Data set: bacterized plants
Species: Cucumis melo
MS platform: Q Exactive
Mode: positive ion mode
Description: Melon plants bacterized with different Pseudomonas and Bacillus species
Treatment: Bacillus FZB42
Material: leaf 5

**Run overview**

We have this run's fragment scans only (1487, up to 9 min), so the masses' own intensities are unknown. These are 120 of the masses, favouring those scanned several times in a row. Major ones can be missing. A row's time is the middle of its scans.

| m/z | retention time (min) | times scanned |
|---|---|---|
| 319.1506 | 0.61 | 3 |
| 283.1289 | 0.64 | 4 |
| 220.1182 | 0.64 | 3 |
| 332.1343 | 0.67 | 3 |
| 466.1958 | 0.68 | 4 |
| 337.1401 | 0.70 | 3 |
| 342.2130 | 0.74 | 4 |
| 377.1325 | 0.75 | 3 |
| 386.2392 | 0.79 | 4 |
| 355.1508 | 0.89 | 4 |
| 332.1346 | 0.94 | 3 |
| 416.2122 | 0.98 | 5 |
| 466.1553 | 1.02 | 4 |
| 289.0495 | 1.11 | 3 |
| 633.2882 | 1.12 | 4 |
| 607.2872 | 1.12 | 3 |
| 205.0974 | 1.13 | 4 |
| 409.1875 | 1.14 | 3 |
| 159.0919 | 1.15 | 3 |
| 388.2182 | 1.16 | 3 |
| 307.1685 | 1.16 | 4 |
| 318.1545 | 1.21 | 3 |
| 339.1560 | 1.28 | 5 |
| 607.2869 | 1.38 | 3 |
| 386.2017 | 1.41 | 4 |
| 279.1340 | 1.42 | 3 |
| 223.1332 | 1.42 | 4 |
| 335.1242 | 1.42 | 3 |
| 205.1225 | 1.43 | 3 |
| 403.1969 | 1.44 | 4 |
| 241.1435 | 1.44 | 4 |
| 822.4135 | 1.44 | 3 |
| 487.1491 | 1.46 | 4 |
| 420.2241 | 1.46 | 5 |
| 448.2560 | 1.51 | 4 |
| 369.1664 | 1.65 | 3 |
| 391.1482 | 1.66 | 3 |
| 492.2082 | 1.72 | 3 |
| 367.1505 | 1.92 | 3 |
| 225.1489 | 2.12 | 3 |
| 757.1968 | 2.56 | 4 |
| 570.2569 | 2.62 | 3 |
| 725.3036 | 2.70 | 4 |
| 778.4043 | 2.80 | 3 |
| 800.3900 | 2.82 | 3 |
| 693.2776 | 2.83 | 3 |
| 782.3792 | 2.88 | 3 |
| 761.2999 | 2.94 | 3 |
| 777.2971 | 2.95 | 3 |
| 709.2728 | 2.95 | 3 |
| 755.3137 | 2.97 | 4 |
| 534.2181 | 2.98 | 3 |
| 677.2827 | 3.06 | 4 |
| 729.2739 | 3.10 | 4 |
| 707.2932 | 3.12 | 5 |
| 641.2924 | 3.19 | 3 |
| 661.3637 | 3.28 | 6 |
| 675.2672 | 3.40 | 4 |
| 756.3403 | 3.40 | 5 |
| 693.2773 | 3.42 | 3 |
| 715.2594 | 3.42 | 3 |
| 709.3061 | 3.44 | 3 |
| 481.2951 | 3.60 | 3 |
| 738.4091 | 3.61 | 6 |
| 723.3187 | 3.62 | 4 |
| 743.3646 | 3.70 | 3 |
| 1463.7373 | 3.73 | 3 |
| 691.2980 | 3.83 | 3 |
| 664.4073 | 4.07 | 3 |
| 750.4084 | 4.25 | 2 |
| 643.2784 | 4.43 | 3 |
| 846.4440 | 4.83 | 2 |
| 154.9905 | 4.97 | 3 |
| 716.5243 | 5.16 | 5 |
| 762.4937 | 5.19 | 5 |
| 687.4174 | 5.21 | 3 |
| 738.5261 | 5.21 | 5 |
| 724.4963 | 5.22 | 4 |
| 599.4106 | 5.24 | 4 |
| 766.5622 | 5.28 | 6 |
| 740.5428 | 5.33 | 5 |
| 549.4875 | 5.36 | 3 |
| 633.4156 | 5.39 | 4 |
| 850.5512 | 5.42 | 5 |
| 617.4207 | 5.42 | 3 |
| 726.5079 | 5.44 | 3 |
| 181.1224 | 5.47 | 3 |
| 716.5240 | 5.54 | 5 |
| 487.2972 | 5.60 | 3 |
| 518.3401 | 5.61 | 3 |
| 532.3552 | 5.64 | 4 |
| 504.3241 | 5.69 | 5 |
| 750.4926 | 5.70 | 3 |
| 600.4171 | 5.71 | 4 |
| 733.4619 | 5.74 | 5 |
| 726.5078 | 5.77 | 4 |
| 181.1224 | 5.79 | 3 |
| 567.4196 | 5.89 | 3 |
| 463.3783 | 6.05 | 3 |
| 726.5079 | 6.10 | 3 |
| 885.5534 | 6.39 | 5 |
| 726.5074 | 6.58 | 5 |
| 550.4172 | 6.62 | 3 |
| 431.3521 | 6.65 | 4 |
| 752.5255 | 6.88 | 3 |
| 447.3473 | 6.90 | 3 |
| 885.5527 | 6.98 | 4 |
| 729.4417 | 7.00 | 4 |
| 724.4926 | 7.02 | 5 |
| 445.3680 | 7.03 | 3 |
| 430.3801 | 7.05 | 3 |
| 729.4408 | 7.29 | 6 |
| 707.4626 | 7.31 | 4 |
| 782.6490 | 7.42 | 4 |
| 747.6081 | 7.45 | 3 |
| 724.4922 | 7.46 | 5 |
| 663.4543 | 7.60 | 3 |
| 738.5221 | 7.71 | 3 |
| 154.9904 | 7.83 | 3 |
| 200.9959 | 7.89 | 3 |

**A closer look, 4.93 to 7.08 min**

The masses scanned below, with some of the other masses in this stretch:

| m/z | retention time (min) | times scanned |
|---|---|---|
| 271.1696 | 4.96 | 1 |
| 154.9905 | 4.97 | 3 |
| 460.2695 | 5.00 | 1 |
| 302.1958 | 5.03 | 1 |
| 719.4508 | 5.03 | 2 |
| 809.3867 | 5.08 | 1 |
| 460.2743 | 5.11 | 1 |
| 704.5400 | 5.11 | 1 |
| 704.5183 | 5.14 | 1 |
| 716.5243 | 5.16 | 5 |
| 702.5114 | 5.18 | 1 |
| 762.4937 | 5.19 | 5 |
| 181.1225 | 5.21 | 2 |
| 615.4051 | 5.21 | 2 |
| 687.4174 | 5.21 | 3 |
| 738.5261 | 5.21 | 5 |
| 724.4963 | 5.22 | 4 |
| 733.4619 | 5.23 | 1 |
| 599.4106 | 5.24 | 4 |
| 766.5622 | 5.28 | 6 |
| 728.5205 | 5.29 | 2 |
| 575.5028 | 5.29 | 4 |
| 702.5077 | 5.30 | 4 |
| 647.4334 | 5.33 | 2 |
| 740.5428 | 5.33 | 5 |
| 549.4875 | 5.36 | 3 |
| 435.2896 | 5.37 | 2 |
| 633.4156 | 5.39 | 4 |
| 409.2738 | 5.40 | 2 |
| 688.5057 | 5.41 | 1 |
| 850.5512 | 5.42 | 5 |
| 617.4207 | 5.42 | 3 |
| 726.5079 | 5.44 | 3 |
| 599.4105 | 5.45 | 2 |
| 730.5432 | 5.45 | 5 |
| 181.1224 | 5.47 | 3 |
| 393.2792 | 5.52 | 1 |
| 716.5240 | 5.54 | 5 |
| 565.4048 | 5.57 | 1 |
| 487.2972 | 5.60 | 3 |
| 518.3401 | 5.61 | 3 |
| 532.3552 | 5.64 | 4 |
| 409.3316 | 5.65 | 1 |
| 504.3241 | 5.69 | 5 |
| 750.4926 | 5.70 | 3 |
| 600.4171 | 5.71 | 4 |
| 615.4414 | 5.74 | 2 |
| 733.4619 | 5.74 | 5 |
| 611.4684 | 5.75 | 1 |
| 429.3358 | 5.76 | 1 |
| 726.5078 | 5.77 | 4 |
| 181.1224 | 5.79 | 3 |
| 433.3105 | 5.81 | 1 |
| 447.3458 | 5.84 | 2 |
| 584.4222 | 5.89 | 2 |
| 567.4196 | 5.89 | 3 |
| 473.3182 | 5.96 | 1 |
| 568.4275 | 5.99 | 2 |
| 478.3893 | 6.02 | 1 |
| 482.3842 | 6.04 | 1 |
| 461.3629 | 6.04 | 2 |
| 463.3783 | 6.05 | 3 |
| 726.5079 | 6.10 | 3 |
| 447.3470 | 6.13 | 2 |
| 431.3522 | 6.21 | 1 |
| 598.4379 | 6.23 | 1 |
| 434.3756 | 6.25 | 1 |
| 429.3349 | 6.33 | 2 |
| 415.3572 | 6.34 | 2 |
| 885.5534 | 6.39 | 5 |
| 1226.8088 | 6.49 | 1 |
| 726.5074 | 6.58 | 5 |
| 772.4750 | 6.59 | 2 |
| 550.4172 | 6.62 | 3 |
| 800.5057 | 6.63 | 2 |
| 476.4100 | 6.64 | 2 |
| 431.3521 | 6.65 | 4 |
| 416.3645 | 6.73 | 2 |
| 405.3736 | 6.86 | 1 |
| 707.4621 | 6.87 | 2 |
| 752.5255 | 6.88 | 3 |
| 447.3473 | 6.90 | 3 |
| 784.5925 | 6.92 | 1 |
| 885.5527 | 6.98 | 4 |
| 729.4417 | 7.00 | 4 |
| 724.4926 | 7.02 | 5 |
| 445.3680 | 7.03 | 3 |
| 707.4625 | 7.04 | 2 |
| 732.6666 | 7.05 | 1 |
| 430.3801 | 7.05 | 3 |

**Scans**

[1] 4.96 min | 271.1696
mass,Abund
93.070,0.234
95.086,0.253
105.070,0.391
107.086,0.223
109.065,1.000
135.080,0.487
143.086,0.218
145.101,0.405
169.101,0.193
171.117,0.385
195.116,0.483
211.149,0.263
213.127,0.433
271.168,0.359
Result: Composition C18H23O2+; not identified further. Estimated probability 0.99.
Peak assignments: 271.168 C18H23O2+ (precursor); 213.127 C15H17O+ (loss of C3H6O); 211.149 C16H19+ (loss of C2H4O2); 195.116 C15H15+ (loss of C3H8O2); 171.117 C13H15+; 169.101 C13H13+; 145.101 C11H13+; 143.086 C11H11+; 135.080 C9H11O+; 109.065 C7H9O+; 107.086 C8H11+; 105.070 C8H9+; 95.086 C7H11+; 93.070 C7H9+

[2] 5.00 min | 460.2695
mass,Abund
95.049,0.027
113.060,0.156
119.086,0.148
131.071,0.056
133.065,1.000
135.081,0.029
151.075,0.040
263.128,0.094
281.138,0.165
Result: Ion formula probably C26H38NO6+. Estimated probability 0.84.
Peak assignments: 281.138 C15H21O5+; 263.128 C15H19O4+; 151.075 C9H11O2+; 133.065 C9H9O+; 131.071 C6H11O3+; 119.086 C9H11+; 113.060 C6H9O2+

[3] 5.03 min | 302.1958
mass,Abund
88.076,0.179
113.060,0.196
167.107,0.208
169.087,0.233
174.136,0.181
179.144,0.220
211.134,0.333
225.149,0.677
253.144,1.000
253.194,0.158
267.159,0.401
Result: C15H28NO5+; most likely C15H24O5 as [M+NH4]+. No structure assigned. Estimated probability 0.93.
Peak assignments: 267.159 C15H23O4+ (loss of H2O + NH3); 253.144 C14H21O4+; 225.149 C13H21O3+ (loss of C2H7NO2); 211.134 C12H19O3+ (loss of C3H9NO2); 179.144 C12H19O+; 169.087 C9H13O3+; 167.107 C10H15O2+; 113.060 C6H9O2+

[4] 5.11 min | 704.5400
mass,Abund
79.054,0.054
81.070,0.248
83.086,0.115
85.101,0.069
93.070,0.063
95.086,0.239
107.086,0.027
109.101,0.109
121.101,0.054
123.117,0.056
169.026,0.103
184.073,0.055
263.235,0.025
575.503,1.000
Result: Low-mass fragments fit 123.117 C9H15+, 121.101 C9H13+, 109.101 C8H13+, 95.086 C7H11+, 93.070 C7H9+, 85.101 C6H13+, 83.086 C6H11+, 81.070 C6H9+, 79.054 C6H7+. No formula scored well. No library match.

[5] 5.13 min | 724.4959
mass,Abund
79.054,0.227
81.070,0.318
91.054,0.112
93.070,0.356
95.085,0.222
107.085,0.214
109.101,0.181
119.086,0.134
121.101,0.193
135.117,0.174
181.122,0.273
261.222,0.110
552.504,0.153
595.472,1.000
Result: Low-mass fragments fit 135.117 C10H15+, 121.101 C9H13+, 119.086 C9H11+, 109.101 C8H13+, 107.085 C8H11+, 95.085 C7H11+, 93.070 C7H9+, 91.054 C7H7+, 81.070 C6H9+, 79.054 C6H7+. Tentative formulas, best first: C47H66NO5+, score 0.15. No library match.

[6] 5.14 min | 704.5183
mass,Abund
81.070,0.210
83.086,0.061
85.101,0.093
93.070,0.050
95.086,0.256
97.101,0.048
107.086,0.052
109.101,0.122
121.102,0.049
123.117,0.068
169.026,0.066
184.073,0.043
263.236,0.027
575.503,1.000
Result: Low-mass fragments fit 123.117 C9H15+, 109.101 C8H13+, 107.086 C8H11+, 95.086 C7H11+, 93.070 C7H9+, 85.101 C6H13+, 83.086 C6H11+, 81.070 C6H9+. No formula scored well. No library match.

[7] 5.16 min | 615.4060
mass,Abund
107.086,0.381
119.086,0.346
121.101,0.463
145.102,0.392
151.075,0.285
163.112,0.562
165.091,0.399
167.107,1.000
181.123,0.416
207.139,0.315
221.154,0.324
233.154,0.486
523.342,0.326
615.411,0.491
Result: Low-mass fragments fit 167.107 C10H15O2+, 163.112 C11H15O+, 145.102 C11H13+, 121.101 C9H13+, 119.086 C9H11+, 107.086 C8H11+. Tentative formulas, best first: C40H55O5+, score 0.44. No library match.

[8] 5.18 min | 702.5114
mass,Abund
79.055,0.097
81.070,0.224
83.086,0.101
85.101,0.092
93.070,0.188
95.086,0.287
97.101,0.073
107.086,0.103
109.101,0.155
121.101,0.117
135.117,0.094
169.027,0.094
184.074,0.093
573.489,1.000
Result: [M+NH4]+ of C38H69O8P; a weak lead is CCC=CCC=CCC=CCCCCCCCC(=O)OC(COC(=O)CCCCCCCCCCCCCCC)COP(=O)(O)OC or something close to it. Estimated probability 0.62. Likely class: Glycerophospholipids.
Peak assignments: 573.489 C37H65O4+; 184.074 C5H15NO4P+; 169.027 C4H10O5P+; 135.117 C10H15+; 121.101 C9H13+; 109.101 C8H13+; 107.086 C8H11+; 97.101 C7H13+; 95.086 C7H11+; 93.070 C7H9+; 85.101 C6H13+; 83.086 C6H11+; 81.070 C6H9+; 79.055 C6H7+

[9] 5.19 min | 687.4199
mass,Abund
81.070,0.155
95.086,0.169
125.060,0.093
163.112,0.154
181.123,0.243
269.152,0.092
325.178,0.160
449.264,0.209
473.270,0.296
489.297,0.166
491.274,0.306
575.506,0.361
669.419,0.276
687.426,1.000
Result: Low-mass fragments fit 163.112 C11H15O+, 125.060 C7H9O2+, 95.086 C7H11+, 81.070 C6H9+. No formula scored well. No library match.

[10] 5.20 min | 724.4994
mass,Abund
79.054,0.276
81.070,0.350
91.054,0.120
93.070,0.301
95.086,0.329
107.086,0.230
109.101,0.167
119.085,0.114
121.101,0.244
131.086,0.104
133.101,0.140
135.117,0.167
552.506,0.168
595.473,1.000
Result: Low-mass fragments fit 135.117 C10H15+, 133.101 C10H13+, 131.086 C10H11+, 121.101 C9H13+, 119.085 C9H11+, 109.101 C8H13+, 107.086 C8H11+, 95.086 C7H11+, 93.070 C7H9+, 91.054 C7H7+, 81.070 C6H9+, 79.054 C6H7+. No formula scored well. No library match.

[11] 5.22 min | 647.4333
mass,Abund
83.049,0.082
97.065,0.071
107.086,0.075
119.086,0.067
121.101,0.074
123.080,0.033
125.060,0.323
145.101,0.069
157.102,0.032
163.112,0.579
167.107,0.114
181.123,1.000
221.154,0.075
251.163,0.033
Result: Low-mass fragments fit 167.107 C10H15O2+, 163.112 C11H15O+, 145.101 C11H13+, 125.060 C7H9O2+, 121.101 C9H13+, 119.086 C9H11+, 107.086 C8H11+, 97.065 C6H9O+, 83.049 C5H7O+. Tentative formulas, best first: C41H59O6+, score 0.15. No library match.

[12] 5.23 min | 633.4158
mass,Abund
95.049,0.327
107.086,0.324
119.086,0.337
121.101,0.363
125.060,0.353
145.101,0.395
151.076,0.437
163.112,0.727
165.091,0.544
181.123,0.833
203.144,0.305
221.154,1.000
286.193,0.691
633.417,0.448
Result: Ion formula probably C40H57O6+. Estimated probability 0.64.
Peak assignments: 633.417 C40H57O6+ (precursor); 286.193 C19H26O2+•; 221.154 C14H21O2+; 203.144 C14H19O+; 181.123 C11H17O2+; 165.091 C10H13O2+; 163.112 C11H15O+; 151.076 C9H11O2+; 145.101 C11H13+; 125.060 C7H9O2+; 121.101 C9H13+; 119.086 C9H11+; 107.086 C8H11+; 95.049 C6H7O+

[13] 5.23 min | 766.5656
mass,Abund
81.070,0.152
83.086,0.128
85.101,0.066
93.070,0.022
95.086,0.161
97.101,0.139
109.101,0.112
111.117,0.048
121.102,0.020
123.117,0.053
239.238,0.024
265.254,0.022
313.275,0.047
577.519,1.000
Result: Low-mass fragments fit 123.117 C9H15+, 109.101 C8H13+, 97.101 C7H13+, 95.086 C7H11+, 85.101 C6H13+, 83.086 C6H11+, 81.070 C6H9+. No formula scored well. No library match.

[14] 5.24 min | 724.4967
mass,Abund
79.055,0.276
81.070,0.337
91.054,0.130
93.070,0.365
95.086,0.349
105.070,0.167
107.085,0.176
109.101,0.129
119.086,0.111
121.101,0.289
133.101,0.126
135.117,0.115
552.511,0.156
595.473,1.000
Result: Low-mass fragments fit 135.117 C10H15+, 133.101 C10H13+, 121.101 C9H13+, 119.086 C9H11+, 109.101 C8H13+, 107.085 C8H11+, 105.070 C8H9+, 95.086 C7H11+, 93.070 C7H9+, 91.054 C7H7+, 81.070 C6H9+, 79.055 C6H7+. No formula scored well. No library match.

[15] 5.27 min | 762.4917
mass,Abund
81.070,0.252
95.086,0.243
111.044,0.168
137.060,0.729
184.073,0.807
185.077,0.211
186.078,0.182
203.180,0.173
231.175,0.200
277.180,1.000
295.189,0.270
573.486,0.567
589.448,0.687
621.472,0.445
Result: Neutral losses: C2H8NO4P to 621.472. Low-mass fragments fit 137.060 C8H9O2+, 111.044 C6H7O2+, 95.086 C7H11+, 81.070 C6H9+. No formula scored well. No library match.

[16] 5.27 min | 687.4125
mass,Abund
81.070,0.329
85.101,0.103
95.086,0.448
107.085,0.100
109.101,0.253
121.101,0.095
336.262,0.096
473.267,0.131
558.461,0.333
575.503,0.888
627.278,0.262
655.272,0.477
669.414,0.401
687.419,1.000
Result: Low-mass fragments fit 121.101 C9H13+, 109.101 C8H13+, 107.085 C8H11+, 95.086 C7H11+, 85.101 C6H13+, 81.070 C6H9+. No formula scored well. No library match.

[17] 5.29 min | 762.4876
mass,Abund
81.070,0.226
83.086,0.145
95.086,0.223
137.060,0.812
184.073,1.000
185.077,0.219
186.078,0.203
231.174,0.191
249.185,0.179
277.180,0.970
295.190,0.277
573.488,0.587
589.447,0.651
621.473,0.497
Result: Low-mass fragments fit 137.060 C8H9O2+, 95.086 C7H11+, 83.086 C6H11+, 81.070 C6H9+. No formula scored well. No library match.

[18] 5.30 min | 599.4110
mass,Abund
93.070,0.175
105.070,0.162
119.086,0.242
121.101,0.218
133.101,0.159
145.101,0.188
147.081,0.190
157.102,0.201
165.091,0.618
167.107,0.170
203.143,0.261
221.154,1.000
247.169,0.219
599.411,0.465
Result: Ion formula probably C40H55O4+. Estimated probability 0.81.
Peak assignments: 599.411 C40H55O4+ (precursor); 247.169 C16H23O2+; 221.154 C14H21O2+; 203.143 C14H19O+; 167.107 C10H15O2+; 165.091 C10H13O2+; 157.102 C12H13+; 147.081 C10H11O+; 145.101 C11H13+; 133.101 C10H13+; 121.101 C9H13+; 119.086 C9H11+; 105.070 C8H9+; 93.070 C7H9+

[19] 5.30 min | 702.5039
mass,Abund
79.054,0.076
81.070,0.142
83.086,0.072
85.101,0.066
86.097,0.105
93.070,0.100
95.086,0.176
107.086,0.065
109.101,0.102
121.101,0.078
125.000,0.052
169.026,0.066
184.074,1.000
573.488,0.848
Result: Low-mass fragments fit 121.101 C9H13+, 109.101 C8H13+, 107.086 C8H11+, 95.086 C7H11+, 93.070 C7H9+, 86.097 C5H12N+, 85.101 C6H13+, 83.086 C6H11+, 81.070 C6H9+, 79.054 C6H7+. No formula scored well. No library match.

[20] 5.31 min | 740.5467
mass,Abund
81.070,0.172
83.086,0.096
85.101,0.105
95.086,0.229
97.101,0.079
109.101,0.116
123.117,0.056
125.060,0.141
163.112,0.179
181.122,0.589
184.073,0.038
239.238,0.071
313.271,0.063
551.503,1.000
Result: Lipid: PG 32:0 (C38H75O10P, [M+NH4]+).
Peak assignments: 551.503 C35H67O4+; 239.238 C16H31O+; 181.122 C11H17O2+; 163.112 C11H15O+; 125.060 C7H9O2+; 123.117 C9H15+; 109.101 C8H13+; 97.101 C7H13+; 95.086 C7H11+; 85.101 C6H13+; 83.086 C6H11+; 81.070 C6H9+

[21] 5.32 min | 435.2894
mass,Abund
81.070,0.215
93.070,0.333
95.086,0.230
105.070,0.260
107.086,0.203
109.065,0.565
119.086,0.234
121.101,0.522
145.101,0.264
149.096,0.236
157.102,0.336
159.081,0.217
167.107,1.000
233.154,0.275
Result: Composition C29H39O3+; not identified further. Estimated probability 0.93.
Peak assignments: 233.154 C15H21O2+; 167.107 C10H15O2+; 159.081 C11H11O+; 157.102 C12H13+; 149.096 C10H13O+; 145.101 C11H13+; 121.101 C9H13+; 119.086 C9H11+; 109.065 C7H9O+; 107.086 C8H11+; 105.070 C8H9+; 95.086 C7H11+; 93.070 C7H9+; 81.070 C6H9+

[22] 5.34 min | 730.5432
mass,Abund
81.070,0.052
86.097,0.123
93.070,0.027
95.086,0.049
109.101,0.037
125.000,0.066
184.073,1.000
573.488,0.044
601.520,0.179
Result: Low-mass fragments fit 86.097 C5H12N+, 81.070 C6H9+. No formula scored well. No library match.

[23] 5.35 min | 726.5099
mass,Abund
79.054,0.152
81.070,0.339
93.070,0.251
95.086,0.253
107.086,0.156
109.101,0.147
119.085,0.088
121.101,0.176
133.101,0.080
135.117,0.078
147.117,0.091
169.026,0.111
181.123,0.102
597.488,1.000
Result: [M+NH4]+ of C40H69O8P; a weak lead is CCC=CCC=CCC=CCCCCCCCC(=O)OC(COC(=O)CCCCCCCC=CCC=CCCCCC)COP(=O)(O)OC or something close to it. Estimated probability 0.66.
Peak assignments: 597.488 C39H65O4+; 181.123 C11H17O2+; 169.026 C4H10O5P+; 147.117 C11H15+; 135.117 C10H15+; 133.101 C10H13+; 121.101 C9H13+; 119.085 C9H11+; 109.101 C8H13+; 107.086 C8H11+; 95.086 C7H11+; 93.070 C7H9+; 81.070 C6H9+; 79.054 C6H7+

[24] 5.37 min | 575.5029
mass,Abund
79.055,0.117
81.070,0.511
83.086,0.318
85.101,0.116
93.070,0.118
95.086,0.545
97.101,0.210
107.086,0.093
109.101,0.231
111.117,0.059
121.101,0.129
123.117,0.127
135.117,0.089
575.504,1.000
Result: Tentative formulas, best first: C37H67O4+, score 0.75. If C37H67O4+: assigned ions: 135.117 C10H15+, 123.117 C9H15+, 121.101 C9H13+, 111.117 C8H15+, 109.101 C8H13+, 107.086 C8H11+, 97.101 C7H13+, 95.086 C7H11+, 93.070 C7H9+, 85.101 C6H13+, 83.086 C6H11+, 81.070 C6H9+, 79.055 C6H7+. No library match.

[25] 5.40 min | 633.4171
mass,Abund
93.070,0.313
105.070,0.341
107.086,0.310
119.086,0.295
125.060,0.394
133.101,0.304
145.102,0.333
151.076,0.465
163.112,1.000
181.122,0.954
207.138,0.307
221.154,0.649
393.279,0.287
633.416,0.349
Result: Ion formula probably C40H57O6+. Estimated probability 0.64.
Peak assignments: 633.416 C40H57O6+ (precursor); 393.279 C27H37O2+; 221.154 C14H21O2+; 207.138 C13H19O2+; 181.122 C11H17O2+; 163.112 C11H15O+; 151.076 C9H11O2+; 145.102 C11H13+; 133.101 C10H13+; 125.060 C7H9O2+; 119.086 C9H11+; 107.086 C8H11+; 105.070 C8H9+; 93.070 C7H9+

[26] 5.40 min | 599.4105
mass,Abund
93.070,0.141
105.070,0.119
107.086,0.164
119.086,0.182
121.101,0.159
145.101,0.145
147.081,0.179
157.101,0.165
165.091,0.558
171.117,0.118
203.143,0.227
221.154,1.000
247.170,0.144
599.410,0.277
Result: Ion formula probably C40H55O4+. Estimated probability 0.81.
Peak assignments: 599.410 C40H55O4+ (precursor); 247.170 C16H23O2+; 221.154 C14H21O2+; 203.143 C14H19O+; 171.117 C13H15+; 165.091 C10H13O2+; 157.101 C12H13+; 147.081 C10H11O+; 145.101 C11H13+; 121.101 C9H13+; 119.086 C9H11+; 107.086 C8H11+; 105.070 C8H9+; 93.070 C7H9+

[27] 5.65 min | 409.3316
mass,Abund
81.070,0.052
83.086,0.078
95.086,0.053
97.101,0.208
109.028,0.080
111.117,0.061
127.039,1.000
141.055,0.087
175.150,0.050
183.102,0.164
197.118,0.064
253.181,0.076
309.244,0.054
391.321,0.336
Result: Composition C25H45O4+; not identified further. Estimated probability 0.97.
Peak assignments: 391.321 C25H43O3+ (loss of H2O); 309.244 C19H33O3+; 253.181 C15H25O3+; 197.118 C11H17O3+; 183.102 C10H15O3+; 141.055 C7H9O3+; 127.039 C6H7O3+; 111.117 C8H15+; 109.028 C6H5O2+; 97.101 C7H13+; 95.086 C7H11+; 83.086 C6H11+; 81.070 C6H9+

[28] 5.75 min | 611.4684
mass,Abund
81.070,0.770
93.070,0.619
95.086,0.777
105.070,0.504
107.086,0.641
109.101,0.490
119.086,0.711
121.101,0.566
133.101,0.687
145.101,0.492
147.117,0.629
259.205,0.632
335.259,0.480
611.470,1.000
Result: Composition C39H63O5+; not identified further. Estimated probability 0.99.
Peak assignments: 611.470 C39H63O5+ (precursor); 335.259 C21H35O3+; 259.205 C18H27O+; 147.117 C11H15+; 145.101 C11H13+; 133.101 C10H13+; 121.101 C9H13+; 119.086 C9H11+; 109.101 C8H13+; 107.086 C8H11+; 105.070 C8H9+; 95.086 C7H11+; 93.070 C7H9+; 81.070 C6H9+

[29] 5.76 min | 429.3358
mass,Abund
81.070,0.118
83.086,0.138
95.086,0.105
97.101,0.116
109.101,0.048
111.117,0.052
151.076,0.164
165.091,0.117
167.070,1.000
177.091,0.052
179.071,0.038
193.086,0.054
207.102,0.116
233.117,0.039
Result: Composition C28H45O3+; not identified further. Estimated probability 0.99.
Peak assignments: 207.102 C12H15O3+; 193.086 C11H13O3+; 177.091 C11H13O2+; 167.070 C9H11O3+; 165.091 C10H13O2+; 151.076 C9H11O2+; 111.117 C8H15+; 109.101 C8H13+; 97.101 C7H13+; 95.086 C7H11+; 83.086 C6H11+; 81.070 C6H9+

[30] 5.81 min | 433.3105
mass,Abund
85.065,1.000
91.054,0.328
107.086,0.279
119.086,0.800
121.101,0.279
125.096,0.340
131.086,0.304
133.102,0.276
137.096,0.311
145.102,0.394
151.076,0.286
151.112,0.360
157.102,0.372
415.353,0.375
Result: Composition C30H41O2+; not identified further. Estimated probability 0.93.
Peak assignments: 157.102 C12H13+; 151.112 C10H15O+; 151.076 C9H11O2+; 145.102 C11H13+; 137.096 C9H13O+; 133.102 C10H13+; 131.086 C10H11+; 125.096 C8H13O+; 121.101 C9H13+; 119.086 C9H11+; 107.086 C8H11+; 91.054 C7H7+; 85.065 C5H9O+

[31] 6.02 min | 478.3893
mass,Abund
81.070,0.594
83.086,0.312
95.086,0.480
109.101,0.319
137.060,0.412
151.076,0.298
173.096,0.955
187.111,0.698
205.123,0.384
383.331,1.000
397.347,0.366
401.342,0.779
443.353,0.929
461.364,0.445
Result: Composition C29H52NO4+; not identified further. Estimated probability 0.98.
Peak assignments: 461.364 C29H49O4+ (loss of NH3); 443.353 C29H47O3+ (loss of H2O + NH3); 401.342 C27H45O2+ (loss of C2H7NO2); 397.347 C28H45O+; 383.331 C27H43O+; 205.123 C13H17O2+; 187.111 C13H15O+; 173.096 C12H13O+; 151.076 C9H11O2+; 137.060 C8H9O2+; 109.101 C8H13+; 95.086 C7H11+; 83.086 C6H11+; 81.070 C6H9+

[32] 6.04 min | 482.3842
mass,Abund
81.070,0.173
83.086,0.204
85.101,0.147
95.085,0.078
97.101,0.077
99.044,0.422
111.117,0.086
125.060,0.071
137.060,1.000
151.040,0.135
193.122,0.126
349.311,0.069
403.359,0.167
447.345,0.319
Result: C28H52NO5+; most likely C28H48O5 as [M+NH4]+. No structure assigned. Estimated probability 0.95.
Peak assignments: 403.359 C27H47O2+ (loss of CH5NO3); 349.311 C23H41O2+; 193.122 C12H17O2+; 151.040 C8H7O3+; 137.060 C8H9O2+; 125.060 C7H9O2+; 111.117 C8H15+; 99.044 C5H7O2+; 97.101 C7H13+; 95.085 C7H11+; 85.101 C6H13+; 83.086 C6H11+; 81.070 C6H9+

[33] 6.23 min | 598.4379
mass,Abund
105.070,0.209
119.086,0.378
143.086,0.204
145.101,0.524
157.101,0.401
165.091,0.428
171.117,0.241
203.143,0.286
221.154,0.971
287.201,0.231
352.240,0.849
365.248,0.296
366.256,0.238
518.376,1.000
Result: Low-mass fragments fit 171.117 C13H15+, 157.101 C12H13+, 145.101 C11H13+, 143.086 C11H11+, 119.086 C9H11+, 105.070 C8H9+. No formula scored well. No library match.

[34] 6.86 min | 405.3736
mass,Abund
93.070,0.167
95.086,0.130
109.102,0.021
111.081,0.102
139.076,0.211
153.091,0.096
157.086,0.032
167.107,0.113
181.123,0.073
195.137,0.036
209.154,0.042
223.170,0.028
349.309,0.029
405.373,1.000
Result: Ion formula probably C27H49O2+. Estimated probability 0.72.
Peak assignments: 405.373 C27H49O2+ (precursor); 349.309 C23H41O2+ (loss of C4H8); 223.170 C14H23O2+; 209.154 C13H21O2+; 195.137 C12H19O2+; 181.123 C11H17O2+; 167.107 C10H15O2+; 153.091 C9H13O2+; 139.076 C8H11O2+; 111.081 C7H11O+; 109.102 C8H13+; 95.086 C7H11+; 93.070 C7H9+

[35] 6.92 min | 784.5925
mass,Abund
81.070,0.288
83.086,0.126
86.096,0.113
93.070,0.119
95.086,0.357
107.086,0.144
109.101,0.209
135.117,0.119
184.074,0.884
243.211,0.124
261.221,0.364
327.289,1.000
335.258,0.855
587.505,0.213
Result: Precursor ion composition C44H82NO10+; no structure assigned.
Peak assignments: 587.505 C38H67O4+; 335.258 C21H35O3+; 327.289 C20H39O3+; 261.221 C18H29O+; 243.211 C18H27+; 135.117 C10H15+; 109.101 C8H13+; 107.086 C8H11+; 95.086 C7H11+; 93.070 C7H9+; 86.096 C5H12N+; 83.086 C6H11+; 81.070 C6H9+

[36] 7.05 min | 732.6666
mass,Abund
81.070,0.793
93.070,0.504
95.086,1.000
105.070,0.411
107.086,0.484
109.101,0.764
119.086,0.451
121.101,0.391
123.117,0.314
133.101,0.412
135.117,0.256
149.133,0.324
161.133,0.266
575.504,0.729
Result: C50H86NO2+; most likely C50H82O2 as [M+NH4]+. No structure assigned. Estimated probability 0.75. Likely class: Prenol lipids.
Peak assignments: 161.133 C12H17+; 149.133 C11H17+; 135.117 C10H15+; 133.101 C10H13+; 123.117 C9H15+; 121.101 C9H13+; 119.086 C9H11+; 109.101 C8H13+; 107.086 C8H11+; 105.070 C8H9+; 95.086 C7H11+; 93.070 C7H9+; 81.070 C6H9+

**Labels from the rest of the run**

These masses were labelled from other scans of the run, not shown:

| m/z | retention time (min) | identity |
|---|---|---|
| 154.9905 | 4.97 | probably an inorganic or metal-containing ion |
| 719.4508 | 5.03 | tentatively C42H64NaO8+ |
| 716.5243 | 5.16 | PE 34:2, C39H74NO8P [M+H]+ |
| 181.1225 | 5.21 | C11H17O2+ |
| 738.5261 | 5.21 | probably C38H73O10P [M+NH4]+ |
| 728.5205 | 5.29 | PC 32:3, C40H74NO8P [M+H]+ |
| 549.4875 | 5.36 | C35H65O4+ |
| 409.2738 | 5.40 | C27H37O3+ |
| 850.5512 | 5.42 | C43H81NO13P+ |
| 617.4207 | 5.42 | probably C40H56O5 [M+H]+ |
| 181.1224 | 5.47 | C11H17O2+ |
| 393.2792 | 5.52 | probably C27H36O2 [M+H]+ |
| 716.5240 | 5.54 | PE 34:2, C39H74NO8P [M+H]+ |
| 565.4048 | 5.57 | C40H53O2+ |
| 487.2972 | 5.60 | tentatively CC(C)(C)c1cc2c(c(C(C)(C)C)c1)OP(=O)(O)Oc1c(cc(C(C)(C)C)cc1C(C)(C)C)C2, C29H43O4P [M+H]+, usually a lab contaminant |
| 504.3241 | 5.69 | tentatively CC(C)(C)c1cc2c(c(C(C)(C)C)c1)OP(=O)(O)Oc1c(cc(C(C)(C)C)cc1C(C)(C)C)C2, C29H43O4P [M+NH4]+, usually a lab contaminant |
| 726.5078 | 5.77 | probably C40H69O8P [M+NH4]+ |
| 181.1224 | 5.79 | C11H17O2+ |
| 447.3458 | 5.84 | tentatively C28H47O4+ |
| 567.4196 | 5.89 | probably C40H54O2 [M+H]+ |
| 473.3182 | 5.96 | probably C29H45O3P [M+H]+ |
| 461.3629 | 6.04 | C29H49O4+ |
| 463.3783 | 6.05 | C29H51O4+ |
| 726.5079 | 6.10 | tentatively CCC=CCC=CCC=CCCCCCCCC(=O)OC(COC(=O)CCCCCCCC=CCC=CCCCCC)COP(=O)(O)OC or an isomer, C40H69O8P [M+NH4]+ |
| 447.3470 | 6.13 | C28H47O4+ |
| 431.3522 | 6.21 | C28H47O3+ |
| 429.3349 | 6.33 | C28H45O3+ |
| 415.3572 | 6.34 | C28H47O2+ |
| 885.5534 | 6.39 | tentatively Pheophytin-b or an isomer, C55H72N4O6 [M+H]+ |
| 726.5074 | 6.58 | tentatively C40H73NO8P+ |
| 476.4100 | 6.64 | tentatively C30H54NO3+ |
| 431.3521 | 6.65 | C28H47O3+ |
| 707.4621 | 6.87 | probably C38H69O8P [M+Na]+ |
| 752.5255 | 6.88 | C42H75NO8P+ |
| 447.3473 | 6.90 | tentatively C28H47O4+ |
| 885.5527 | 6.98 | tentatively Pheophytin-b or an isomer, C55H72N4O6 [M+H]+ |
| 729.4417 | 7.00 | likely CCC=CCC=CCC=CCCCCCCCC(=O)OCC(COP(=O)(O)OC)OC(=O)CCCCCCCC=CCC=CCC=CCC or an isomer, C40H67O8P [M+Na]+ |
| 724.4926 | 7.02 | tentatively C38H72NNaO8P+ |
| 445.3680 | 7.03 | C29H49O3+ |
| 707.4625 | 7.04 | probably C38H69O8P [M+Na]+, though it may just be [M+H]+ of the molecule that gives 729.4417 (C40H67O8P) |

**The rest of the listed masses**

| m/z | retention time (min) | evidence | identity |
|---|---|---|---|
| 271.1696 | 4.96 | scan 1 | C18H23O2+ |
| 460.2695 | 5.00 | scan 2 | tentatively C26H38NO6+ |
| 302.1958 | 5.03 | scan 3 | probably C15H24O5 [M+NH4]+ |
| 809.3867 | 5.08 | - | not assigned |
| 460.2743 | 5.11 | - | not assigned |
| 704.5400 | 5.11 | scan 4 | not assigned |
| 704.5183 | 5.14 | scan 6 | not assigned |
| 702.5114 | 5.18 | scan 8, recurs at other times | tentatively CCC=CCC=CCC=CCCCCCCCC(=O)OC(COC(=O)CCCCCCCCCCCCCCC)COP(=O)(O)OC or an isomer, C38H69O8P [M+NH4]+ (perhaps background, or a peak's tail) |
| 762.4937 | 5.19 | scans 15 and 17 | not assigned |
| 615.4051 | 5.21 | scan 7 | not assigned |
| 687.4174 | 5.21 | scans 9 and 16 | not assigned |
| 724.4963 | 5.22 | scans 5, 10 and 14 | not assigned |
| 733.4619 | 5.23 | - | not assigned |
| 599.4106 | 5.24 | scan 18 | tentatively C40H55O4+ |
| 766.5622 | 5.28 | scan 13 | not assigned |
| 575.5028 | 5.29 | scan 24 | not assigned |
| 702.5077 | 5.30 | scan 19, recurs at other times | not assigned (perhaps background, or a peak's tail) |
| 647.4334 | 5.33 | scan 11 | not assigned |
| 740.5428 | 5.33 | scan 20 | PG 32:0 or its isomer BMP, C38H75O10P [M+NH4]+ |
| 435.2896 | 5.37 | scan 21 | C29H39O3+ |
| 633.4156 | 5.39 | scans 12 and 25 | tentatively C40H57O6+ |
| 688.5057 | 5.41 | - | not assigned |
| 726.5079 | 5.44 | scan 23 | tentatively CCC=CCC=CCC=CCCCCCCCC(=O)OC(COC(=O)CCCCCCCC=CCC=CCCCCC)COP(=O)(O)OC or an isomer, C40H69O8P [M+NH4]+ |
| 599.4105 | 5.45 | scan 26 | tentatively C40H55O4+ |
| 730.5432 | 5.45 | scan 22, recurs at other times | not assigned (perhaps background, or a peak's tail) |
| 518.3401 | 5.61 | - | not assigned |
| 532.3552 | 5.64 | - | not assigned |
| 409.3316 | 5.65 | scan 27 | C25H45O4+ |
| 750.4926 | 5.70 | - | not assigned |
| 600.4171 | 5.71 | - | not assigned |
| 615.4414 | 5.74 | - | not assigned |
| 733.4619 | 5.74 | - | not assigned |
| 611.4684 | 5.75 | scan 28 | C39H63O5+ |
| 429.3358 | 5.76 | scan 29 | C28H45O3+ |
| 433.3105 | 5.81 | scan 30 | C30H41O2+ |
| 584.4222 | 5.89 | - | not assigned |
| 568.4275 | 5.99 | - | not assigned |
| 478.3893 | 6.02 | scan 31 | C29H52NO4+ |
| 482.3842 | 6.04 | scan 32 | probably C28H48O5 [M+NH4]+ |
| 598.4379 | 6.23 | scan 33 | not assigned |
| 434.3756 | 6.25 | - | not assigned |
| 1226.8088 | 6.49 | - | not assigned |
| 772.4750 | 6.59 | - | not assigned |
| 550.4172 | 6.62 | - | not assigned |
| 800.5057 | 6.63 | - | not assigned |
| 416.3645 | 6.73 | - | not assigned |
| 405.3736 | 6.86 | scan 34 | tentatively C27H49O2+ |
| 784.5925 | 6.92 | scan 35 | C44H82NO10+ |
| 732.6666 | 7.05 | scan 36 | probably C50H82O2 [M+NH4]+ |
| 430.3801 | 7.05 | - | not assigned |